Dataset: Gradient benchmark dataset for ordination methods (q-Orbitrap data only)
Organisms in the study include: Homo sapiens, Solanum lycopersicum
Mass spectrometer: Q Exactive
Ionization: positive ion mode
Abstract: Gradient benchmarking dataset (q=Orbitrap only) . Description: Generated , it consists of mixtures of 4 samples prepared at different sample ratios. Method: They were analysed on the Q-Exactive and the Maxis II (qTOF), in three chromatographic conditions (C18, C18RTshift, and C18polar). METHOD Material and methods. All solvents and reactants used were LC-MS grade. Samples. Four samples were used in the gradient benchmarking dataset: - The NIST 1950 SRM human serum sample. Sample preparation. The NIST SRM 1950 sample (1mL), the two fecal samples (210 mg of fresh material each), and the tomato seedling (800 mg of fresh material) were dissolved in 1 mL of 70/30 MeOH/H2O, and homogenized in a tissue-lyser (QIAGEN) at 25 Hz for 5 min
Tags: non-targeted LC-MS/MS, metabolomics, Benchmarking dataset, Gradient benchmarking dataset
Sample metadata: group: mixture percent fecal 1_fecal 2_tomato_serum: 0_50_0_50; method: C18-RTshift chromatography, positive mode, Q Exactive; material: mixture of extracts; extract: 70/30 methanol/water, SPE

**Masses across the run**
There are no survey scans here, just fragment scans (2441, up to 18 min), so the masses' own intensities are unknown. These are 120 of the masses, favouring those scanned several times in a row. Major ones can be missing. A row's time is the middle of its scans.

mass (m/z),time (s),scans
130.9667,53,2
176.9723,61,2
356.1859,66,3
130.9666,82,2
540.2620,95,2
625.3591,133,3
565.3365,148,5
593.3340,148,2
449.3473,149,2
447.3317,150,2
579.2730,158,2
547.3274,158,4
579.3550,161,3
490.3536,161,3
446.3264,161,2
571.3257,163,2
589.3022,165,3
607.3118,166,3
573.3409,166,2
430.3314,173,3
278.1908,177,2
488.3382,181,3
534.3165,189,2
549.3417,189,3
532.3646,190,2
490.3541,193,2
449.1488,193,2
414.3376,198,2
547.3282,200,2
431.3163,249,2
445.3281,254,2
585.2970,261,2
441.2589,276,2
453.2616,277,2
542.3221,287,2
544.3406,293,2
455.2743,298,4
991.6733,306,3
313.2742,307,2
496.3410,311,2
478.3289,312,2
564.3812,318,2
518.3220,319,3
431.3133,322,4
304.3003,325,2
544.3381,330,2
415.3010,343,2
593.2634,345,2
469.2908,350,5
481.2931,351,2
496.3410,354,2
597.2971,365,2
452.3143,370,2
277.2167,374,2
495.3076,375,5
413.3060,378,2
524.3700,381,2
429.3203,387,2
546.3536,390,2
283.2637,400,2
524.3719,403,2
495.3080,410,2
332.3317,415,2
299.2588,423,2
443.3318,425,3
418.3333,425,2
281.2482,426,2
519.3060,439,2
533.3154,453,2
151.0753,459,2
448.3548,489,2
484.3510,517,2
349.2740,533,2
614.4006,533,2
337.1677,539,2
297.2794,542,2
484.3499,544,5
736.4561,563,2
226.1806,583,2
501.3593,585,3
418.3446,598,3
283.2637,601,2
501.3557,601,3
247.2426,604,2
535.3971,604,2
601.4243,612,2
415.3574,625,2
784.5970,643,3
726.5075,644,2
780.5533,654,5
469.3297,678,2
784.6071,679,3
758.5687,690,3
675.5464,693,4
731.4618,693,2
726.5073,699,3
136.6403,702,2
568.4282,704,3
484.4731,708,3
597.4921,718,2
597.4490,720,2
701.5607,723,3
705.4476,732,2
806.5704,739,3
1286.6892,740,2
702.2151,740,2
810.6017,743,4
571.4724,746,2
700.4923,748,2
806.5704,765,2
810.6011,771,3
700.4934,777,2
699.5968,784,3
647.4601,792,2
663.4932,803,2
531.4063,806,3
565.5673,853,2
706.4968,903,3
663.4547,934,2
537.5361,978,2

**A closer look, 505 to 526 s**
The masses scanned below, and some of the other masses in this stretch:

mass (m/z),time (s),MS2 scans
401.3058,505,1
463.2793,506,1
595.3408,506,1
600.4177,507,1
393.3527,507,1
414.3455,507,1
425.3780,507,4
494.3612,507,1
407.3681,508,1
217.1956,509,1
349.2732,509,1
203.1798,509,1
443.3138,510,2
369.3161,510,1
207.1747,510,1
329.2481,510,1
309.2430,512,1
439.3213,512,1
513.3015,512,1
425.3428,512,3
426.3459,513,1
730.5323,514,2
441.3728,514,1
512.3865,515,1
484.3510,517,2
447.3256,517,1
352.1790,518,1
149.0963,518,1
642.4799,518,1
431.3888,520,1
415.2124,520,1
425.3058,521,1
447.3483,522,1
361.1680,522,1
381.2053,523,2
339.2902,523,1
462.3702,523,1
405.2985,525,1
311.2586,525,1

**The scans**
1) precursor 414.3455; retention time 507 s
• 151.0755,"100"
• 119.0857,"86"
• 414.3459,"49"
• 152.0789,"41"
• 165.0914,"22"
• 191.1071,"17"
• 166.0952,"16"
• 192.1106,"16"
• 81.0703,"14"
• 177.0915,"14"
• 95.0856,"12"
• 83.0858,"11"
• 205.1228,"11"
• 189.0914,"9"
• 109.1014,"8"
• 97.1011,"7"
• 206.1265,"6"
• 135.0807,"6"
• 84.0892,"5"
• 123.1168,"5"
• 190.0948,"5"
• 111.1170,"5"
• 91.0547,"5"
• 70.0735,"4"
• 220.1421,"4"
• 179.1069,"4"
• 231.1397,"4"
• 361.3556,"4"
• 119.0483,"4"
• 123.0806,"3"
[M+H]+ of C28H44O2; a weak lead is CC(C)=CCCC(C)CCCC(C)=CCCC1(C)CCc2cc(O)c(C)c(C)c2O1 or something close to it. Class: Prenol lipids. The selected precursor is its M+1 isotope peak.

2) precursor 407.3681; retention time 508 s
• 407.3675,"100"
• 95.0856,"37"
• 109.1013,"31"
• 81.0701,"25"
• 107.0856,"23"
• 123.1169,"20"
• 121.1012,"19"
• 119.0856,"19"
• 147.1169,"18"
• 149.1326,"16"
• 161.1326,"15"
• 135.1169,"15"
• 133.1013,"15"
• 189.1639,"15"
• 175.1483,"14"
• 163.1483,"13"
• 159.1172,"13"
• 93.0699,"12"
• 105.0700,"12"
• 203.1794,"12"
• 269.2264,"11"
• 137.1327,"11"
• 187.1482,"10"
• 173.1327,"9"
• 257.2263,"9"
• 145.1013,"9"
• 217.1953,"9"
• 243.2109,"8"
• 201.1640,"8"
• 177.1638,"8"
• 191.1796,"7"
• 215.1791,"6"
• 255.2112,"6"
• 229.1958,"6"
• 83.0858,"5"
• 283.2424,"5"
Ion formula C30H47+; adduct and structure open.
Assigned peaks:
- 407.3675 C30H47+ (precursor)
- 283.2424 C21H31+
- 269.2264 C20H29+
- 257.2263 C19H29+
- 255.2112 C19H27+
- 243.2109 C18H27+
- 229.1958 C17H25+
- 217.1953 C16H25+
- 215.1791 C16H23+
- 203.1794 C15H23+
- 201.1640 C15H21+
- 191.1796 C14H23+
- 189.1639 C14H21+
- 187.1482 C14H19+
- 177.1638 C13H21+
- 175.1483 C13H19+
- 173.1327 C13H17+
- 163.1483 C12H19+
- 161.1326 C12H17+
- 159.1172 C12H15+
- 149.1326 C11H17+
- 147.1169 C11H15+
- 145.1013 C11H13+
- 137.1327 C10H17+
- 135.1169 C10H15+
- 133.1013 C10H13+
- 123.1169 C9H15+
- 119.0856 C9H11+
- 109.1013 C8H13+
- 107.0856 C8H11+
- 105.0700 C8H9+
- 95.0856 C7H11+
- 93.0699 C7H9+
- 83.0858 C6H11+
- 81.0701 C6H9+

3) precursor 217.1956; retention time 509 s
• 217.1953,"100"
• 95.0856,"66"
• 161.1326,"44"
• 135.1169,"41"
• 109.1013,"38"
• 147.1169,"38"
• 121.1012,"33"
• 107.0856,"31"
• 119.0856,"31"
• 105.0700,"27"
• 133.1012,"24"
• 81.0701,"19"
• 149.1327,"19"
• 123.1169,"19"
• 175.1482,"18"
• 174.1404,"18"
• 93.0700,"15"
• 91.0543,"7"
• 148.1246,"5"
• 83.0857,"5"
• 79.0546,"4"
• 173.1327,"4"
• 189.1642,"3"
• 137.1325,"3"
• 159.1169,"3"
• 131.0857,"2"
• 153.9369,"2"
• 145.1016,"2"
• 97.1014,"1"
Ion formula C16H25+; adduct and structure open.
Assigned peaks:
- 217.1953 C16H25+ (precursor)
- 189.1642 C14H21+ (loss of C2H4)
- 175.1482 C13H19+ (loss of C3H6)
- 174.1404 C13H18+•
- 173.1327 C13H17+ (loss of C3H8)
- 161.1326 C12H17+ (loss of C4H8)
- 149.1327 C11H17+ (loss of C5H8)
- 147.1169 C11H15+ (loss of C5H10)
- 135.1169 C10H15+ (loss of C6H10)
- 133.1012 C10H13+ (loss of C6H12)
- 123.1169 C9H15+ (loss of C7H10)
- 119.0856 C9H11+ (loss of C7H14)
- 109.1013 C8H13+
- 107.0856 C8H11+
- 105.0700 C8H9+
- 95.0856 C7H11+
- 93.0700 C7H9+
- 91.0543 C7H7+
- 83.0857 C6H11+
- 81.0701 C6H9+
- 79.0546 C6H7+

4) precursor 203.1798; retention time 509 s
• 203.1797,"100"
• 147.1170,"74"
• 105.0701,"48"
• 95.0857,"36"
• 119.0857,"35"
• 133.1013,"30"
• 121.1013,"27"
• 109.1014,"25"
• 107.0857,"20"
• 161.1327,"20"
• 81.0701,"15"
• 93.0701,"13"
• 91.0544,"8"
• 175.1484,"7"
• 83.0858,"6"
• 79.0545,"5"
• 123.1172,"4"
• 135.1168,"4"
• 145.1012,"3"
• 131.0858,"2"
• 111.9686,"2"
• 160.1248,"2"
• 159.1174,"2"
Ion formula C15H23+; adduct and structure open.
Assigned peaks:
- 203.1797 C15H23+ (precursor)
- 175.1484 C13H19+ (loss of C2H4)
- 161.1327 C12H17+ (loss of C3H6)
- 147.1170 C11H15+ (loss of C4H8)
- 145.1012 C11H13+ (loss of C4H10)
- 135.1168 C10H15+ (loss of C5H8)
- 133.1013 C10H13+ (loss of C5H10)
- 123.1172 C9H15+ (loss of C6H8)
- 119.0857 C9H11+ (loss of C6H12)
- 109.1014 C8H13+ (loss of C7H10)
- 107.0857 C8H11+ (loss of C7H12)
- 105.0701 C8H9+ (loss of C7H14)
- 95.0857 C7H11+
- 93.0701 C7H9+
- 91.0544 C7H7+
- 83.0858 C6H11+
- 81.0701 C6H9+
- 79.0545 C6H7+

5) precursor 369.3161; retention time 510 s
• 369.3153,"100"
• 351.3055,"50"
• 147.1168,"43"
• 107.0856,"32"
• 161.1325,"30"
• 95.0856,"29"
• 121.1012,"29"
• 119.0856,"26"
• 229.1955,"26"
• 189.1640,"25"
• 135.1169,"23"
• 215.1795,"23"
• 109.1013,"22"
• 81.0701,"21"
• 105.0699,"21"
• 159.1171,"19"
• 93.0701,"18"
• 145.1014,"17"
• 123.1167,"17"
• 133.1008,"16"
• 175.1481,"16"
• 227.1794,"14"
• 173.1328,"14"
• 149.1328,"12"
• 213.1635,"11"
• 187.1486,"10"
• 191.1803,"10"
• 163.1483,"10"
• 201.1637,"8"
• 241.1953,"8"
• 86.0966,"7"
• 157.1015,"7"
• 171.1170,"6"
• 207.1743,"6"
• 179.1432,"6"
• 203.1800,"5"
Precursor loses H2O to 351.3055. Low-mass fragments fit 173.1328 C13H17+, 171.1170 C13H15+, 163.1483 C12H19+, 161.1325 C12H17+, 159.1171 C12H15+, 157.1015 C12H13+, 149.1328 C11H17+, 147.1168 C11H15+, 145.1014 C11H13+, 135.1169 C10H15+, 133.1008 C10H13+, 123.1167 C9H15+, 119.0856 C9H11+, 109.1013 C8H13+, 107.0856 C8H11+, 105.0699 C8H9+, 95.0856 C7H11+, 93.0701 C7H9+, 86.0966 C5H12N+, 81.0701 C6H9+.

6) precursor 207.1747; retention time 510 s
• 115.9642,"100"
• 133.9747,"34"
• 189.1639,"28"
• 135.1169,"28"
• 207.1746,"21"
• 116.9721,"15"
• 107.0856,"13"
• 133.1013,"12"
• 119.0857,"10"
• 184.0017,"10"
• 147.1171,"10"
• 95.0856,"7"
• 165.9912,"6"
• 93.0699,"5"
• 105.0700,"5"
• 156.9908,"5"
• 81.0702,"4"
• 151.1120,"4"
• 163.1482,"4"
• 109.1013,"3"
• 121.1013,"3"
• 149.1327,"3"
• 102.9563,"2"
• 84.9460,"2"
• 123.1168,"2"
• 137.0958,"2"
C14H23O+; most likely C14H22O as [M+H]+. No structure assigned. Some main peaks are unassigned, so the spectrum may be mixed.

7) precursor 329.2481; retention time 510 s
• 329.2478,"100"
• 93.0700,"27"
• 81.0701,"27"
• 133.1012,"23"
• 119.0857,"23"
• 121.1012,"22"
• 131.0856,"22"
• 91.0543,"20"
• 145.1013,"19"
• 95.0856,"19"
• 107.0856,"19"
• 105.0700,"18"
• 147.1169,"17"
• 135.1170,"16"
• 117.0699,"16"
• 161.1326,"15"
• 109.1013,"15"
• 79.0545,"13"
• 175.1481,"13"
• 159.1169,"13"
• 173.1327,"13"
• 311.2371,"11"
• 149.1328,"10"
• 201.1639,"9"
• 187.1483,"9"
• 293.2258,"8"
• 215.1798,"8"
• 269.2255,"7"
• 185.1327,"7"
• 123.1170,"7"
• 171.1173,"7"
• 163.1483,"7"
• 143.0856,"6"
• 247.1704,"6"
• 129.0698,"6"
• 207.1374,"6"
Ion formula C22H33O2+; adduct and structure open. Class: Fatty Acyls.
Assigned peaks:
- 329.2478 C22H33O2+ (precursor)
- 311.2371 C22H31O+ (loss of H2O)
- 293.2258 C22H29+ (loss of 2 H2O)
- 247.1704 C16H23O2+ (loss of C6H10)
- 215.1798 C16H23+
- 207.1374 C13H19O2+
- 201.1639 C15H21+
- 187.1483 C14H19+
- 185.1327 C14H17+
- 175.1481 C13H19+
- 173.1327 C13H17+
- 171.1173 C13H15+
- 163.1483 C12H19+
- 161.1326 C12H17+
- 159.1169 C12H15+
- 149.1328 C11H17+
- 147.1169 C11H15+
- 145.1013 C11H13+
- 143.0856 C11H11+
- 135.1170 C10H15+
- 133.1012 C10H13+
- 131.0856 C10H11+
- 129.0698 C10H9+
- 123.1170 C9H15+
- 119.0857 C9H11+
- 117.0699 C9H9+
- 109.1013 C8H13+
- 107.0856 C8H11+
- 105.0700 C8H9+
- 95.0856 C7H11+
- 93.0700 C7H9+
- 91.0543 C7H7+
- 81.0701 C6H9+
- 79.0545 C6H7+

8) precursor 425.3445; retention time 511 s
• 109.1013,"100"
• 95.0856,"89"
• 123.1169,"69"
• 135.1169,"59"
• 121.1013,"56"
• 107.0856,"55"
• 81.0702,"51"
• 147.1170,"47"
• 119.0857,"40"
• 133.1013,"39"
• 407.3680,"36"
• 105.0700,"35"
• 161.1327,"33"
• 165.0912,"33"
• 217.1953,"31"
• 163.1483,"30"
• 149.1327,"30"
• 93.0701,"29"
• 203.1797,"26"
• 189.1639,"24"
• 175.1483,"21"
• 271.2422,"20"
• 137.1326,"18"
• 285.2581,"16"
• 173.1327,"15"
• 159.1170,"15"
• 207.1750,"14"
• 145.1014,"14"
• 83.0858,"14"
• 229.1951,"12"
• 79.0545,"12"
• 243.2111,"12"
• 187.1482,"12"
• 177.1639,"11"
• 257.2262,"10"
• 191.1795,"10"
Low-mass fragments fit 173.1327 C13H17+, 163.1483 C12H19+, 161.1327 C12H17+, 159.1170 C12H15+, 149.1327 C11H17+, 147.1170 C11H15+, 145.1014 C11H13+, 137.1326 C10H17+, 135.1169 C10H15+, 133.1013 C10H13+, 123.1169 C9H15+, 119.0857 C9H11+, 109.1013 C8H13+, 107.0856 C8H11+, 105.0700 C8H9+, 95.0856 C7H11+, 93.0701 C7H9+, 83.0858 C6H11+, 81.0702 C6H9+, 79.0545 C6H7+.

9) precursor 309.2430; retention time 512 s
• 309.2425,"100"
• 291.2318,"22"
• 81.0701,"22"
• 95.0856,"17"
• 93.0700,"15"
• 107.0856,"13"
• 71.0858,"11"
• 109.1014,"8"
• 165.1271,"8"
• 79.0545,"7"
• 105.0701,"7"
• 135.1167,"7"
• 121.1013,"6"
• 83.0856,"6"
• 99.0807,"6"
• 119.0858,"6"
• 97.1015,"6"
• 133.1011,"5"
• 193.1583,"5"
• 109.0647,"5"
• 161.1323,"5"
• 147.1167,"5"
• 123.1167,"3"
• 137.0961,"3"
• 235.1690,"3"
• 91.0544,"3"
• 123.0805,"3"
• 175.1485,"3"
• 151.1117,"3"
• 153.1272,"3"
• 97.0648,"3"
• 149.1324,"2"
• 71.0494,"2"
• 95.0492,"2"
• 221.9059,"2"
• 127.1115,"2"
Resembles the [M+H]+ spectrum of FA 18:3;O (m/z 295.2268); the precursor differs by +CH2. 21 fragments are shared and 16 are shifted. Ion C19H33O3+, neutral C19H32O3. Reads as one more CH2 (methylated form or homolog). Treat the relationship as a lead only.
Assigned peaks:
- 309.2425 C19H33O3+ (precursor)
- 291.2318 C19H31O2+ (loss of H2O)
- 193.1583 C13H21O+
- 175.1485 C13H19+
- 165.1271 C11H17O+
- 161.1323 C12H17+
- 153.1272 C10H17O+
- 151.1117 C10H15O+
- 149.1324 C11H17+
- 147.1167 C11H15+
- 137.0961 C9H13O+
- 135.1167 C10H15+
- 133.1011 C10H13+
- 127.1115 C8H15O+
- 123.1167 C9H15+
- 123.0805 C8H11O+
- 119.0858 C9H11+
- 109.1014 C8H13+
- 109.0647 C7H9O+
- 107.0856 C8H11+
- 105.0701 C8H9+
- 99.0807 C6H11O+
- 97.1015 C7H13+
- 97.0648 C6H9O+
- 95.0856 C7H11+
- 95.0492 C6H7O+
- 93.0700 C7H9+
- 91.0544 C7H7+
- 83.0856 C6H11+
- 81.0701 C6H9+
- 79.0545 C6H7+
- 71.0858 C5H11+
- 71.0494 C4H7O+

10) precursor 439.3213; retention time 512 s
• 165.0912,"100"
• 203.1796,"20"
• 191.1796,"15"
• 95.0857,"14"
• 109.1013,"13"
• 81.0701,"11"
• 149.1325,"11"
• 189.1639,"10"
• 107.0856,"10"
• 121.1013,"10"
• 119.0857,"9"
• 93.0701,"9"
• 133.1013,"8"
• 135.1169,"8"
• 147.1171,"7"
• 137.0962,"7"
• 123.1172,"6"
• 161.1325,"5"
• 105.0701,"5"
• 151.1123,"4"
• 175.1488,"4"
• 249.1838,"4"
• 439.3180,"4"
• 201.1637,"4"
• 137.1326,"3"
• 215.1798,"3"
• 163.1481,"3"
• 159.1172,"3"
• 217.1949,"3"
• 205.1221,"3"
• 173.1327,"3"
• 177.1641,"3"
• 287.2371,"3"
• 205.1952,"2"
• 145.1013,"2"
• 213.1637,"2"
Ion formula C29H43O3+; adduct and structure open. Class: Prenol lipids.
Assigned peaks:
- 439.3180 C29H43O3+ (precursor)
- 203.1796 C15H23+
- 191.1796 C14H23+
- 189.1639 C14H21+
- 175.1488 C13H19+
- 165.0912 C10H13O2+
- 161.1325 C12H17+
- 151.1123 C10H15O+
- 149.1325 C11H17+
- 147.1171 C11H15+
- 137.0962 C9H13O+
- 135.1169 C10H15+
- 133.1013 C10H13+
- 123.1172 C9H15+
- 119.0857 C9H11+
- 109.1013 C8H13+
- 107.0856 C8H11+
- 105.0701 C8H9+
- 95.0857 C7H11+
- 93.0701 C7H9+
- 81.0701 C6H9+

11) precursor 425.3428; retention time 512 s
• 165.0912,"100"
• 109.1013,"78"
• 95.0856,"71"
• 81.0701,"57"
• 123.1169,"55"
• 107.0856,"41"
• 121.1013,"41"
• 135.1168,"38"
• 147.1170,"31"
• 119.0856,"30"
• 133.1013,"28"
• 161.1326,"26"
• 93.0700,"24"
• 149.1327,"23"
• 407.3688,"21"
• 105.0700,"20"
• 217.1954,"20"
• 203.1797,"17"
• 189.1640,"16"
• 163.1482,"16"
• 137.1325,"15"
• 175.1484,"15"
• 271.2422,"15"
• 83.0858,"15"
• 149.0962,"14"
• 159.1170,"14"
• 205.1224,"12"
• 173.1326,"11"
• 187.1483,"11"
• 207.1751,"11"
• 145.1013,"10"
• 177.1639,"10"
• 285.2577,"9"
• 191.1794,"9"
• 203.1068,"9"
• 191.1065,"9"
[M+H]+ of C29H44O2; a weak lead is alpha-Tocotrienol, CC(C)=CCCC(C)=CCCC(C)=CCCC1(C)CCc2c(C)c(O)c(C)c(C)c2O1 or something close to it. Class: Prenol lipids.
Possible structures (probability):
- alpha-Tocotrienol, CC(C)=CCCC(C)=CCCC(C)=CCCC1(C)CCc2c(C)c(O)c(C)c(C)c2O1 as [M+H]+ 31%
- C=C(CCC=C(C)CCC=C(C)CCC=C(C)C)CCc1c(C)c(O)c(C)c(C)c1O as [M+H]+ 7%
- CC(C)=CCCC(C)=CCCC(C)=CCCC(C)(O)CCc1c(C)c(O)c(C)c(C)c1O as [M+H-H2O]+ 5%
- C=CC(=C(C)CCC=C(C)CCCC(C)C)C1(C)CCc2c(C)c(O)c(C)c(C)c2O1 as [M+H]+ 4%
- CC(C)=CCCC(C)=CCCC(C)=CCCC(C)(O)CCc1c(C)c(C)c(O)c(O)c1C as [M+H-H2O]+ 4%
- something else 49%
Assigned peaks:
- 285.2577 C21H33+
- 271.2422 C20H31+
- 217.1954 C16H25+
- 207.1751 C14H23O+
- 205.1224 C13H17O2+
- 203.1797 C15H23+
- 203.1068 C13H15O2+
- 191.1794 C14H23+
- 191.1065 C12H15O2+
- 189.1640 C14H21+
- 187.1483 C14H19+
- 177.1639 C13H21+
- 175.1484 C13H19+
- 173.1326 C13H17+
- 165.0912 C10H13O2+
- 163.1482 C12H19+
- 161.1326 C12H17+
- 159.1170 C12H15+
- 149.1327 C11H17+
- 149.0962 C10H13O+
- 147.1170 C11H15+
- 145.1013 C11H13+
- 137.1325 C10H17+
- 135.1168 C10H15+
- 133.1013 C10H13+
- 123.1169 C9H15+
- 119.0856 C9H11+
- 109.1013 C8H13+
- 107.0856 C8H11+
- 105.0700 C8H9+
- 95.0856 C7H11+
- 93.0700 C7H9+
- 83.0858 C6H11+
- 81.0701 C6H9+

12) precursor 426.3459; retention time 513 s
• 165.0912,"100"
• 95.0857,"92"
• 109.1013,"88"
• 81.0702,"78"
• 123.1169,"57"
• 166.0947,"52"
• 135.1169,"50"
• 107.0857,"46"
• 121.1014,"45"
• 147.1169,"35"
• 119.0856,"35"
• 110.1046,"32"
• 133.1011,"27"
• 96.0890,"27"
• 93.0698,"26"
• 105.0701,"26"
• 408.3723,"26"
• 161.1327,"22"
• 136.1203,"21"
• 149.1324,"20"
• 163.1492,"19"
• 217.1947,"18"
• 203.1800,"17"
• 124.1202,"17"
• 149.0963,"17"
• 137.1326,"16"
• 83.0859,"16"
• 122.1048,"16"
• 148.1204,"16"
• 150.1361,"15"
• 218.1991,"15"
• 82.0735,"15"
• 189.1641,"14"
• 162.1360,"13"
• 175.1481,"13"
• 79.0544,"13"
C29H45O2+; most likely C29H44O2 as [M+H]+. No structure assigned. The selected precursor is its M+1 isotope peak.

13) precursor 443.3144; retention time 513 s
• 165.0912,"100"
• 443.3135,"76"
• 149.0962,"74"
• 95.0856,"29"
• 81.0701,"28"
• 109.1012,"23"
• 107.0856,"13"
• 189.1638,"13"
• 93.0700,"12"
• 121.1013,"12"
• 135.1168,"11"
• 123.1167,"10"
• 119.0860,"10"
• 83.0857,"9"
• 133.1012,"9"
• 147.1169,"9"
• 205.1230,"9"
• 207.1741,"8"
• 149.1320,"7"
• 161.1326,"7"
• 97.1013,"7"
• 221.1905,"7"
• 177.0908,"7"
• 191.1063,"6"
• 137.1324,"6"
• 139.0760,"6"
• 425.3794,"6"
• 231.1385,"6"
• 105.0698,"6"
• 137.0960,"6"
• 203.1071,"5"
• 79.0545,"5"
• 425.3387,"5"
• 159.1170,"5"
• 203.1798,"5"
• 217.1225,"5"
Ion formula probably C26H44NaO4+.
Possible structures for C26H44O4 [M+Na]+ (probability):
- Obeticholic acid, CCC1C(O)C2C3CCC(C(C)CCC(=O)O)C3(C)CCC2C2(C)CCC(O)CC12 11%
- CC(CCC(=O)O)C1CCC2C3CCC4CC(OCCO)CCC4(C)C3CCC12C 4%
- something else 85%
Assigned peaks:
- 443.3135 C26H44NaO4+ (precursor)
- 231.1385 C15H19O2+
- 221.1905 C15H25O+
- 217.1225 C14H17O2+
- 207.1741 C14H23O+
- 205.1230 C13H17O2+
- 203.1798 C15H23+
- 203.1071 C13H15O2+
- 191.1063 C12H15O2+
- 189.1638 C14H21+
- 177.0908 C11H13O2+
- 165.0912 C10H13O2+
- 161.1326 C12H17+
- 159.1170 C12H15+
- 149.1320 C11H17+
- 149.0962 C10H13O+
- 147.1169 C11H15+
- 139.0760 C8H11O2+
- 137.1324 C10H17+
- 137.0960 C9H13O+
- 135.1168 C10H15+
- 133.1012 C10H13+
- 123.1167 C9H15+
- 119.0860 C9H11+
- 109.1012 C8H13+
- 107.0856 C8H11+
- 105.0698 C8H9+
- 97.1013 C7H13+
- 95.0856 C7H11+
- 93.0700 C7H9+
- 83.0857 C6H11+
- 81.0701 C6H9+
- 79.0545 C6H7+

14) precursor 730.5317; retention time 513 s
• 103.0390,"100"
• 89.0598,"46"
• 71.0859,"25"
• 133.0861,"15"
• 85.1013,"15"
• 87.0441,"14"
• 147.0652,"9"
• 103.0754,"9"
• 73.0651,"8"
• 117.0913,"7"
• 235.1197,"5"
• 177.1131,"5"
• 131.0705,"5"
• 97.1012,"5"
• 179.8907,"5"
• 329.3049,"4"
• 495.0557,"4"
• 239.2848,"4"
C36H76NO13+; most likely C36H72O13 as [M+NH4]+. No structure assigned. Class: Carboxylic acids and derivatives.
Assigned peaks:
- 329.3049 C20H41O3+
- 177.1131 C8H17O4+
- 147.0652 C6H11O4+
- 133.0861 C6H13O3+
- 131.0705 C6H11O3+
- 117.0913 C6H13O2+
- 103.0754 C5H11O2+
- 103.0390 C4H7O3+
- 97.1012 C7H13+
- 89.0598 C4H9O2+
- 87.0441 C4H7O2+
- 85.1013 C6H13+
- 73.0651 C4H9O+
- 71.0859 C5H11+

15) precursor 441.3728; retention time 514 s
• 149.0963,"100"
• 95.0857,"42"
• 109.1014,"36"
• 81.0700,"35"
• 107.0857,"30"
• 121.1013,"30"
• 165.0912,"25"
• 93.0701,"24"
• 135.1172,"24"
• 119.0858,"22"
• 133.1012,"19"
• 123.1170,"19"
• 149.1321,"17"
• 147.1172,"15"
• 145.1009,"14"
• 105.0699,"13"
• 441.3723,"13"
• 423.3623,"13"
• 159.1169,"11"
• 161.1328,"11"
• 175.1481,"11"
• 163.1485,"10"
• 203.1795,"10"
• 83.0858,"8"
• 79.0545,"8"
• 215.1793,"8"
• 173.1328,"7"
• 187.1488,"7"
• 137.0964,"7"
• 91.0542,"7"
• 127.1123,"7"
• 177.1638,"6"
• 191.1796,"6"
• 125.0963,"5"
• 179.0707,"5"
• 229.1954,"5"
C30H49O2+; most likely C30H48O2 as [M+H]+. No structure assigned.
Possible structures for C30H48O2 [M+H]+ (probability):
- allobetulone, CC1(C)CCC23CCC4(C)C(CCC5C6(C)CCC(=O)C(C)(C)C6CCC54C)C2C1OC3 8%
- Canophyllal, CC1C(=O)CCC2C1(C)CCC1C2(C)CCC2(C)C3CC(C)(C)CCC3(C=O)CCC12C 6%
- something else 86%
Assigned peaks:
- 441.3723 C30H49O2+ (precursor)
- 423.3623 C30H47O+ (loss of H2O)
- 229.1954 C17H25+
- 215.1793 C16H23+
- 203.1795 C15H23+
- 191.1796 C14H23+
- 187.1488 C14H19+
- 177.1638 C13H21+
- 175.1481 C13H19+
- 173.1328 C13H17+
- 165.0912 C10H13O2+
- 163.1485 C12H19+
- 161.1328 C12H17+
- 159.1169 C12H15+
- 149.1321 C11H17+
- 149.0963 C10H13O+
- 147.1172 C11H15+
- 145.1009 C11H13+
- 137.0964 C9H13O+
- 135.1172 C10H15+
- 133.1012 C10H13+
- 127.1123 C8H15O+
- 125.0963 C8H13O+
- 123.1170 C9H15+
- 119.0858 C9H11+
- 109.1014 C8H13+
- 107.0857 C8H11+
- 105.0699 C8H9+
- 95.0857 C7H11+
- 93.0701 C7H9+
- 91.0542 C7H7+
- 83.0858 C6H11+
- 81.0700 C6H9+
- 79.0545 C6H7+

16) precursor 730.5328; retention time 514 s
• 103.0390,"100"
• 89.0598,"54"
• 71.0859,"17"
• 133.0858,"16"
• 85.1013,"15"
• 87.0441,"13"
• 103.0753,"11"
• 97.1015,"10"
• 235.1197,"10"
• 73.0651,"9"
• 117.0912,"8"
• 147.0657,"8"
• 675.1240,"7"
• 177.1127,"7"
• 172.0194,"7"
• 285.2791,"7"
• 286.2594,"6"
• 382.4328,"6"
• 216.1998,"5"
C36H76NO13+; most likely C36H72O13 as [M+NH4]+. No structure assigned. Class: Carboxylic acids and derivatives.
Assigned peaks:
- 285.2791 C18H37O2+
- 177.1127 C8H17O4+
- 147.0657 C6H11O4+
- 133.0858 C6H13O3+
- 117.0912 C6H13O2+
- 103.0753 C5H11O2+
- 103.0390 C4H7O3+
- 97.1015 C7H13+
- 89.0598 C4H9O2+
- 87.0441 C4H7O2+
- 85.1013 C6H13+
- 73.0651 C4H9O+
- 71.0859 C5H11+

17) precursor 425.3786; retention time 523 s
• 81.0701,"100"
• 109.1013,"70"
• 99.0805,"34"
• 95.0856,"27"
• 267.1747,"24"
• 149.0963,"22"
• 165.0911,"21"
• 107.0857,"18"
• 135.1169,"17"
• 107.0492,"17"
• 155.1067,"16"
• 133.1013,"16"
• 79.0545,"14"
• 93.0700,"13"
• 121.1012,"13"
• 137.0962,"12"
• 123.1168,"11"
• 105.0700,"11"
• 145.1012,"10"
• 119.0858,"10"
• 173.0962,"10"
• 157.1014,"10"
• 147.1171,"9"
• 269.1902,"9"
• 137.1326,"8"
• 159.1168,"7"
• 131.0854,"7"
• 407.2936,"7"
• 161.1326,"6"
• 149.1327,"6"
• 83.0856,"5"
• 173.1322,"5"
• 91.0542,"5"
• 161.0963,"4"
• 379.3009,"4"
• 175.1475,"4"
Ion formula C30H49O+; adduct and structure open.
Assigned peaks:
- 269.1902 C19H25O+
- 175.1475 C13H19+
- 173.1322 C13H17+
- 173.0962 C12H13O+
- 161.1326 C12H17+
- 161.0963 C11H13O+
- 159.1168 C12H15+
- 157.1014 C12H13+
- 149.1327 C11H17+
- 149.0963 C10H13O+
- 147.1171 C11H15+
- 145.1012 C11H13+
- 137.1326 C10H17+
- 137.0962 C9H13O+
- 135.1169 C10H15+
- 133.1013 C10H13+
- 131.0854 C10H11+
- 123.1168 C9H15+
- 119.0858 C9H11+
- 109.1013 C8H13+
- 107.0857 C8H11+
- 107.0492 C7H7O+
- 105.0700 C8H9+
- 99.0805 C6H11O+
- 95.0856 C7H11+
- 93.0700 C7H9+
- 91.0542 C7H7+
- 83.0856 C6H11+
- 81.0701 C6H9+
- 79.0545 C6H7+

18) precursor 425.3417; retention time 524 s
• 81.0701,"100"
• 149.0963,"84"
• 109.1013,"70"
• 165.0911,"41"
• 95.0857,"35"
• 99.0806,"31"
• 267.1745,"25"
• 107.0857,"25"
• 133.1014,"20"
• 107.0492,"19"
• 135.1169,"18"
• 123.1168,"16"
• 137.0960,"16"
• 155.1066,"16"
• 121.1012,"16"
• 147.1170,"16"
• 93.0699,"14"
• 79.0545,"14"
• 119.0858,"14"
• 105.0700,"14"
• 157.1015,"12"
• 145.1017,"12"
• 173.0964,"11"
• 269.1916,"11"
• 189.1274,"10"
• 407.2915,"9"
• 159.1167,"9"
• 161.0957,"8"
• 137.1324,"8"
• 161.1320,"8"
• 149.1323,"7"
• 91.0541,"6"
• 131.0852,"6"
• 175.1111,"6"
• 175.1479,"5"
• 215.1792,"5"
[M+H]+ of C29H44O2; a weak lead is alpha-Tocotrienol, CC(C)=CCCC(C)=CCCC(C)=CCCC1(C)CCc2c(C)c(O)c(C)c(C)c2O1 or something close to it. Class: Prenol lipids.
Possible structures (probability):
- alpha-Tocotrienol, CC(C)=CCCC(C)=CCCC(C)=CCCC1(C)CCc2c(C)c(O)c(C)c(C)c2O1 as [M+H]+ 24%
- CC(C)=CCCC(C)=CCCC(C)=CCCC(C)(O)CCc1c(C)c(O)c(C)c(C)c1O as [M+H-H2O]+ 8%
- CC(C)=CCCC(C)=CCCC(C)=CCCC(C)(O)CCc1c(C)c(C)c(O)c(O)c1C as [M+H-H2O]+ 7%
- CC(C)=CCCC(C)=CCCC(C)=CCCC(C)(O)CCc1c(C)c(C)c(C)c(O)c1O as [M+H-H2O]+ 5%
- C=CC(=C(C)CCC=C(C)CCCC(C)C)C1(C)CCc2c(C)c(O)c(C)c(C)c2O1 as [M+H]+ 5%
- something else 51%
Assigned peaks:
- 267.1745 C19H23O+
- 215.1792 C16H23+
- 189.1274 C13H17O+
- 175.1479 C13H19+
- 175.1111 C12H15O+
- 173.0964 C12H13O+
- 165.0911 C10H13O2+
- 161.1320 C12H17+
- 161.0957 C11H13O+
- 159.1167 C12H15+
- 157.1015 C12H13+
- 155.1066 C9H15O2+
- 149.1323 C11H17+
- 149.0963 C10H13O+
- 147.1170 C11H15+
- 145.1017 C11H13+
- 137.1324 C10H17+
- 137.0960 C9H13O+
- 135.1169 C10H15+
- 133.1014 C10H13+
- 131.0852 C10H11+
- 123.1168 C9H15+
- 119.0858 C9H11+
- 109.1013 C8H13+
- 107.0857 C8H11+
- 107.0492 C7H7O+
- 105.0700 C8H9+
- 99.0806 C6H11O+
- 95.0857 C7H11+
- 93.0699 C7H9+
- 91.0541 C7H7+
- 81.0701 C6H9+
- 79.0545 C6H7+

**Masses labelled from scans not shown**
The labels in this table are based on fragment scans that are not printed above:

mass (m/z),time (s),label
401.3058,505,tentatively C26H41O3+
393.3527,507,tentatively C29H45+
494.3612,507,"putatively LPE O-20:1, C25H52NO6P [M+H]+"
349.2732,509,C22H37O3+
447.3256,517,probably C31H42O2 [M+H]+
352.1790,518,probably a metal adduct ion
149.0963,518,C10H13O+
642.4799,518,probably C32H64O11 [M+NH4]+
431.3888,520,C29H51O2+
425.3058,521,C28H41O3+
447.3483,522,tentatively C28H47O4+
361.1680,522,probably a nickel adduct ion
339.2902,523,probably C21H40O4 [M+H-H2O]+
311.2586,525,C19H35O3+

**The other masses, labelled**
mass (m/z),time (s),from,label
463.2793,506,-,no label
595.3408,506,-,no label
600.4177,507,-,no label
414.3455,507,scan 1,perhaps an isotope peak of C28H45O2+
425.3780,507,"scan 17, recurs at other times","C30H49O+ (perhaps background, or a peak's tail)"
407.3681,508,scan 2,C30H47+
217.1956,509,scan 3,C16H25+
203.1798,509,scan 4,C15H23+
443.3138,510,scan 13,tentatively C26H44NaO4+
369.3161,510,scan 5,no label
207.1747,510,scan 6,probably C14H22O [M+H]+ (the spectrum may be mixed)
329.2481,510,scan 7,C22H33O2+
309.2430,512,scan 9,probably C19H32O3 [M+H]+
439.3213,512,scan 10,C29H43O3+
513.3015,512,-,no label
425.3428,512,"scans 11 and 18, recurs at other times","tentatively alpha-Tocotrienol or an isomer, C29H44O2 [M+H]+ (perhaps background, or a peak's tail)"
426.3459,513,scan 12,perhaps an isotope peak of C29H45O2+
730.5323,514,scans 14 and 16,probably C36H72O13 [M+NH4]+
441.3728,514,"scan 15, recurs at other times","probably C30H48O2 [M+H]+ (perhaps background, or a peak's tail)"
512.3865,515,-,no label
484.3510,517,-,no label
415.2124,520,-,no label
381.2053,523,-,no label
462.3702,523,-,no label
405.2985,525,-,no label